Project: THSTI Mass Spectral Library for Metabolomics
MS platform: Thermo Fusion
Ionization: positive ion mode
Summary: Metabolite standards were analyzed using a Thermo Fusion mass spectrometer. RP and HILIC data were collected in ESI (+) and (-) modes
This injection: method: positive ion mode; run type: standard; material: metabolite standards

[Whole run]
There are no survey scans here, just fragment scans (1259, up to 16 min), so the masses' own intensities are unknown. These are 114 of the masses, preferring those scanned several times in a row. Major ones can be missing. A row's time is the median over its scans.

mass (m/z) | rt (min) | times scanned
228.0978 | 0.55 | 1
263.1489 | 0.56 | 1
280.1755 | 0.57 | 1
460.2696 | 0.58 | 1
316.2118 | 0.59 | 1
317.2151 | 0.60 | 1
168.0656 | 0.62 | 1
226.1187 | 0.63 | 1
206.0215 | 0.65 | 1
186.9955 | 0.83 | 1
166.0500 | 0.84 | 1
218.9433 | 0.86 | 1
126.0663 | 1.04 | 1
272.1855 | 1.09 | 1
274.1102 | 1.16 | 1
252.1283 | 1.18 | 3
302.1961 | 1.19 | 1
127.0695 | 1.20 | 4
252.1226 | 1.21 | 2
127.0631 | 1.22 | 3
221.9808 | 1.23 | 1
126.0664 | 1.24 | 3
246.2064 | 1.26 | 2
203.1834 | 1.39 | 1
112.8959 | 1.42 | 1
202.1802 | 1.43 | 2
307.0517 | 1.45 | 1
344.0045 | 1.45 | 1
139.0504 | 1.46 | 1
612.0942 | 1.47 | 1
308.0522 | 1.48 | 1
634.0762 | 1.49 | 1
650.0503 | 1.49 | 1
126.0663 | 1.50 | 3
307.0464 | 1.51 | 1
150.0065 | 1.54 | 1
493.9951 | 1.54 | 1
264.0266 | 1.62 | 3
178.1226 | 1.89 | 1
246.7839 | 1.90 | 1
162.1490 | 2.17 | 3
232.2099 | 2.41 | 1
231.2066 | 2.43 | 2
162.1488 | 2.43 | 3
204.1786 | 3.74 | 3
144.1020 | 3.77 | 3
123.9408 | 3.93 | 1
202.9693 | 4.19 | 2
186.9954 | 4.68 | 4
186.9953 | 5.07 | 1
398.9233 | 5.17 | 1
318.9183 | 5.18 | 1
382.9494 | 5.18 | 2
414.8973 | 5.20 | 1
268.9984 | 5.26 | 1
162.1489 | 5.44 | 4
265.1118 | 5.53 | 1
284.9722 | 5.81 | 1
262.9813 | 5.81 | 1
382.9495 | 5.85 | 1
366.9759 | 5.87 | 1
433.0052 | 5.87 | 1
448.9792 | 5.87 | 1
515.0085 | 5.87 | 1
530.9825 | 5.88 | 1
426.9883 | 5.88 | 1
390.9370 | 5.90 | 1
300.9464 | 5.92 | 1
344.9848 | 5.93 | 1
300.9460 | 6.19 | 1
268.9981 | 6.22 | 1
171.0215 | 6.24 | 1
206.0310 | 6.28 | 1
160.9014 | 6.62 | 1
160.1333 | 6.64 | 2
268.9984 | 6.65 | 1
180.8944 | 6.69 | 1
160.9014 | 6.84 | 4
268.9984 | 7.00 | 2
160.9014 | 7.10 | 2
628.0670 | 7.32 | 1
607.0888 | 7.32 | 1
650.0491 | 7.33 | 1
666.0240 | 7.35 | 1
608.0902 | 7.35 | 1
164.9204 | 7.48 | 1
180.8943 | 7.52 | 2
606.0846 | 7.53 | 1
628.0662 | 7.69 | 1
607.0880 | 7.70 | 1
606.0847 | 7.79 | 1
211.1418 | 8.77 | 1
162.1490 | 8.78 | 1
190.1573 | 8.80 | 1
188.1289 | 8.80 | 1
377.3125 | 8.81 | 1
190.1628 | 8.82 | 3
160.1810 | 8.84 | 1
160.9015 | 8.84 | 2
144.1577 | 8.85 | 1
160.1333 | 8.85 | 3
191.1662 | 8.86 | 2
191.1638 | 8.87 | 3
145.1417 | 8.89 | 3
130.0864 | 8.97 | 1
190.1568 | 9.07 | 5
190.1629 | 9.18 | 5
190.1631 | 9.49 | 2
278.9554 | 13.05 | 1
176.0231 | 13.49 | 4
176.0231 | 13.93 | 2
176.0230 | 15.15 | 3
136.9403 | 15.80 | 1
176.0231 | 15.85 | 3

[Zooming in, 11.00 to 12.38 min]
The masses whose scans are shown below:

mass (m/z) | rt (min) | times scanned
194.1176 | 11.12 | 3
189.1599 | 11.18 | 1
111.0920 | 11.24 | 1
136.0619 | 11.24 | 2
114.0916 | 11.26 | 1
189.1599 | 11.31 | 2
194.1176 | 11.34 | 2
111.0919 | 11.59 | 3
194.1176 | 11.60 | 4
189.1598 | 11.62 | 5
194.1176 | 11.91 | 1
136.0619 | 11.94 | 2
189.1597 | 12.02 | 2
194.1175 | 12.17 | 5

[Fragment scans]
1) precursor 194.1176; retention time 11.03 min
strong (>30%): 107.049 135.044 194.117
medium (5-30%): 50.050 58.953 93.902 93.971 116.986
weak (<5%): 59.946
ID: Ion formula C11H16NO2+; adduct and structure open.
Assigned peaks:
  107.049 C7H7O+ (loss of C4H9NO)
  135.044 C8H7O2+ (loss of C3H9N)
  194.117 C11H16NO2+ (precursor)

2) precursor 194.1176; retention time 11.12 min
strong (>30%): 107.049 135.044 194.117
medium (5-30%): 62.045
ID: Ion formula C11H16NO2+; adduct and structure open.
Assigned peaks:
  107.049 C7H7O+ (loss of C4H9NO)
  135.044 C8H7O2+ (loss of C3H9N)
  194.117 C11H16NO2+ (precursor)

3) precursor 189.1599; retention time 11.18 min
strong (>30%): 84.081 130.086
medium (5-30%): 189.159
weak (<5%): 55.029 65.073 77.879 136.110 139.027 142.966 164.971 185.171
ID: Ion formula C9H21N2O2+; adduct and structure open.
Assigned peaks:
  84.081 C5H10N+
  130.086 C6H12NO2+ (loss of C3H9N)
  189.159 C9H21N2O2+ (precursor)

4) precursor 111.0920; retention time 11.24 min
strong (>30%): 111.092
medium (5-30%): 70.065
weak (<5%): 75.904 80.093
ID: Ion formula C6H11N2+; adduct and structure open.
Assigned peaks:
  70.065 C4H8N+ (loss of C2H3N)
  111.092 C6H11N2+ (precursor)

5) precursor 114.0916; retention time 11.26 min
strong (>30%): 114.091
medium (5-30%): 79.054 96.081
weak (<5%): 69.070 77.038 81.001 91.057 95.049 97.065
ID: Ion formula C6H12NO+; adduct and structure open.
Assigned peaks:
  69.070 C5H9+ (loss of CH3NO)
  79.054 C6H7+ (loss of H2O + NH3)
  96.081 C6H10N+ (loss of H2O)
  97.065 C6H9O+ (loss of NH3)
  114.091 C6H12NO+ (precursor)

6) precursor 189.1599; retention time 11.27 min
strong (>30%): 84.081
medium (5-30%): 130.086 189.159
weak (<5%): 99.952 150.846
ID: Ion formula C9H21N2O2+; adduct and structure open. Likely class: Carboxylic acids and derivatives.
Assigned peaks:
  84.081 C5H10N+
  130.086 C6H12NO2+ (loss of C3H9N)
  189.159 C9H21N2O2+ (precursor)

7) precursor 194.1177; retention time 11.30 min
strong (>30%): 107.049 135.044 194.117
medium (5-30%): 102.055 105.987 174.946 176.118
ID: Ion C11H16NO2+, likely [M+H]+ of C11H15NO2; structure open.
Ranked candidates for C11H15NO2 [M+H]+:
  propyl 4-(aminomethyl)benzoate, CCCOC(=O)c1ccc(CN)cc1: 4%
  1,3-Benzodioxolylbutanamine, CCC(N)Cc1ccc2c(c1)OCO2: 4%
  CNC(C)Cc1cccc(C(=O)O)c1 (in silico): 3%
  something else: 89%
Assigned peaks:
  102.055 C4H8NO2+ (loss of C7H8)
  107.049 C7H7O+ (loss of C4H9NO)
  135.044 C8H7O2+ (loss of C3H9N)
  194.117 C11H16NO2+ (precursor)

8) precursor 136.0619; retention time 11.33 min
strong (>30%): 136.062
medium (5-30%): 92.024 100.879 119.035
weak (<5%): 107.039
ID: Ion formula C5H6N5+; adduct and structure open.
Assigned peaks:
  92.024 C4H2N3+ (loss of CH4N2)
  119.035 C5H3N4+ (loss of NH3)
  136.062 C5H6N5+ (precursor)

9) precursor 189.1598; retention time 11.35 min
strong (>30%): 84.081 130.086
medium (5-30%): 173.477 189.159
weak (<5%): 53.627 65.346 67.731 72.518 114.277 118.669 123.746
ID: Ion formula C9H21N2O2+; adduct and structure open.
Assigned peaks:
  84.081 C5H10N+
  130.086 C6H12NO2+ (loss of C3H9N)
  189.159 C9H21N2O2+ (precursor)

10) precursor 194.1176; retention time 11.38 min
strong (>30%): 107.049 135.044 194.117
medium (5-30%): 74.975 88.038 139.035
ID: Ion formula C11H16NO2+; adduct and structure open.
Assigned peaks:
  107.049 C7H7O+ (loss of C4H9NO)
  135.044 C8H7O2+ (loss of C3H9N)
  194.117 C11H16NO2+ (precursor)

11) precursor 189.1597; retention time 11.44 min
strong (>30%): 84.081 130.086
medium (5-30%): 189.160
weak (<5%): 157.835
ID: Ion formula C9H21N2O2+; adduct and structure open. Likely class: Carboxylic acids and derivatives.
Assigned peaks:
  84.081 C5H10N+
  130.086 C6H12NO2+ (loss of C3H9N)
  189.160 C9H21N2O2+ (precursor)

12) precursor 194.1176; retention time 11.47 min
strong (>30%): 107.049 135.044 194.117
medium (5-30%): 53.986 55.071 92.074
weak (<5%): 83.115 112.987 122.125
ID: Ion formula C11H16NO2+; adduct and structure open.
Assigned peaks:
  107.049 C7H7O+ (loss of C4H9NO)
  135.044 C8H7O2+ (loss of C3H9N)
  194.117 C11H16NO2+ (precursor)

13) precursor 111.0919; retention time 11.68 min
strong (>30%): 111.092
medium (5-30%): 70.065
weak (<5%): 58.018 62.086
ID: Ion formula C6H11N2+; adduct and structure open.
Assigned peaks:
  70.065 C4H8N+ (loss of C2H3N)
  111.092 C6H11N2+ (precursor)

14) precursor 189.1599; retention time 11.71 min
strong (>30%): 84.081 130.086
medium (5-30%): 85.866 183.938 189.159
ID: Ion formula C9H21N2O2+; adduct and structure open.
Assigned peaks:
  84.081 C5H10N+
  130.086 C6H12NO2+ (loss of C3H9N)
  189.159 C9H21N2O2+ (precursor)

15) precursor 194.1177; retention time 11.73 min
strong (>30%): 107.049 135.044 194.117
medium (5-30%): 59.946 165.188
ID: Ion formula C11H16NO2+; adduct and structure open.
Assigned peaks:
  107.049 C7H7O+ (loss of C4H9NO)
  135.044 C8H7O2+ (loss of C3H9N)
  194.117 C11H16NO2+ (precursor)

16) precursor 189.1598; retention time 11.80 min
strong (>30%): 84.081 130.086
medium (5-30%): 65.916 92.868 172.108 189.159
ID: Ion formula C9H21N2O2+; adduct and structure open. Likely class: Carboxylic acids and derivatives.
Assigned peaks:
  84.081 C5H10N+
  130.086 C6H12NO2+ (loss of C3H9N)
  189.159 C9H21N2O2+ (precursor)

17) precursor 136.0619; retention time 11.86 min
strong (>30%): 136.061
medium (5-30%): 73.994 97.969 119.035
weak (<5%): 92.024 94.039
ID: Ion formula C5H6N5+; adduct and structure open. Likely class: Imidazopyrimidines.
Assigned peaks:
  92.024 C4H2N3+ (loss of CH4N2)
  94.039 C4H4N3+ (loss of CH2N2)
  119.035 C5H3N4+ (loss of NH3)
  136.061 C5H6N5+ (precursor)

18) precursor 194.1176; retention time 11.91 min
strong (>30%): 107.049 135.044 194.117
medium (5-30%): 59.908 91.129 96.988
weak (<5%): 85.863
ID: Ion formula C11H16NO2+; adduct and structure open.
Assigned peaks:
  107.049 C7H7O+ (loss of C4H9NO)
  135.044 C8H7O2+ (loss of C3H9N)
  194.117 C11H16NO2+ (precursor)

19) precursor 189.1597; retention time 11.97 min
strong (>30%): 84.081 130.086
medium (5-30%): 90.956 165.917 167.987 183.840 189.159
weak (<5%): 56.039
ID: Ion formula C9H21N2O2+; adduct and structure open.
Assigned peaks:
  84.081 C5H10N+
  130.086 C6H12NO2+ (loss of C3H9N)
  189.159 C9H21N2O2+ (precursor)

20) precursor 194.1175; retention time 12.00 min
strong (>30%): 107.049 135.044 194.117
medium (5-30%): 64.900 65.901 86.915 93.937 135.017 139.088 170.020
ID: Ion formula C11H16NO2+; adduct and structure open.
Assigned peaks:
  107.049 C7H7O+ (loss of C4H9NO)
  135.044 C8H7O2+ (loss of C3H9N)
  194.117 C11H16NO2+ (precursor)

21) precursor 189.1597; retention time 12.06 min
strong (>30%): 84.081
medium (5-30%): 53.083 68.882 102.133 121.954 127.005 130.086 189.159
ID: Ion formula C9H21N2O2+; adduct and structure open.
Assigned peaks:
  84.081 C5H10N+
  130.086 C6H12NO2+ (loss of C3H9N)
  189.159 C9H21N2O2+ (precursor)

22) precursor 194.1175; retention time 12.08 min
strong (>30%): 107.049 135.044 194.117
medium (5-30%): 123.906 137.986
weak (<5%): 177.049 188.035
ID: Ion formula C11H16NO2+; adduct and structure open.
Assigned peaks:
  107.049 C7H7O+ (loss of C4H9NO)
  135.044 C8H7O2+ (loss of C3H9N)
  194.117 C11H16NO2+ (precursor)

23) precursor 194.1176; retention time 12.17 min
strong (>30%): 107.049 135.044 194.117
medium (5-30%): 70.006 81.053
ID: Ion formula C11H16NO2+; adduct and structure open.
Assigned peaks:
  107.049 C7H7O+ (loss of C4H9NO)
  135.044 C8H7O2+ (loss of C3H9N)
  194.117 C11H16NO2+ (precursor)

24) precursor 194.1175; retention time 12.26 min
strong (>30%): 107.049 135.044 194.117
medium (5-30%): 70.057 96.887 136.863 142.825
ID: Ion formula C11H16NO2+; adduct and structure open.
Assigned peaks:
  107.049 C7H7O+ (loss of C4H9NO)
  135.044 C8H7O2+ (loss of C3H9N)
  194.117 C11H16NO2+ (precursor)

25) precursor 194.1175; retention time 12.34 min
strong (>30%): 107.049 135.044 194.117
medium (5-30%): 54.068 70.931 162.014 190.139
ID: Ion formula C11H16NO2+; adduct and structure open.
Assigned peaks:
  107.049 C7H7O+ (loss of C4H9NO)
  135.044 C8H7O2+ (loss of C3H9N)
  194.117 C11H16NO2+ (precursor)

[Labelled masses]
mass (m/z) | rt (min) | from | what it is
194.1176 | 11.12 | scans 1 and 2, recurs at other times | C11H16NO2+ (perhaps background, or a peak's tail)
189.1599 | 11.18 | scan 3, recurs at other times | C9H21N2O2+ (perhaps background, or a peak's tail)
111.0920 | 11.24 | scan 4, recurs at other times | C6H11N2+ (perhaps background, or a peak's tail)
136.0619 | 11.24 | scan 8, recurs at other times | C5H6N5+ (perhaps background, or a peak's tail)
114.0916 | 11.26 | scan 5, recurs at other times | C6H12NO+ (perhaps background, or a peak's tail)
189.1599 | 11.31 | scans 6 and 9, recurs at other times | C9H21N2O2+ (perhaps background, or a peak's tail)
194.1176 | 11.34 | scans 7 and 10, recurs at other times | probably C11H15NO2 [M+H]+ (perhaps background, or a peak's tail)
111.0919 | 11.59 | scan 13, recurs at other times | C6H11N2+ (perhaps background, or a peak's tail)
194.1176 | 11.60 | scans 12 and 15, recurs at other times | C11H16NO2+ (perhaps background, or a peak's tail)
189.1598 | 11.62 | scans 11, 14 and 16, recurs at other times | C9H21N2O2+ (perhaps background, or a peak's tail)
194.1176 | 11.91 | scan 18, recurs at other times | C11H16NO2+ (perhaps background, or a peak's tail)
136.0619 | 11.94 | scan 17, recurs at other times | C5H6N5+ (perhaps background, or a peak's tail)
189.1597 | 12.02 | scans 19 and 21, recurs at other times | C9H21N2O2+ (perhaps background, or a peak's tail)
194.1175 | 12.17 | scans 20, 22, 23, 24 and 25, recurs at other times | C11H16NO2+ (perhaps background, or a peak's tail)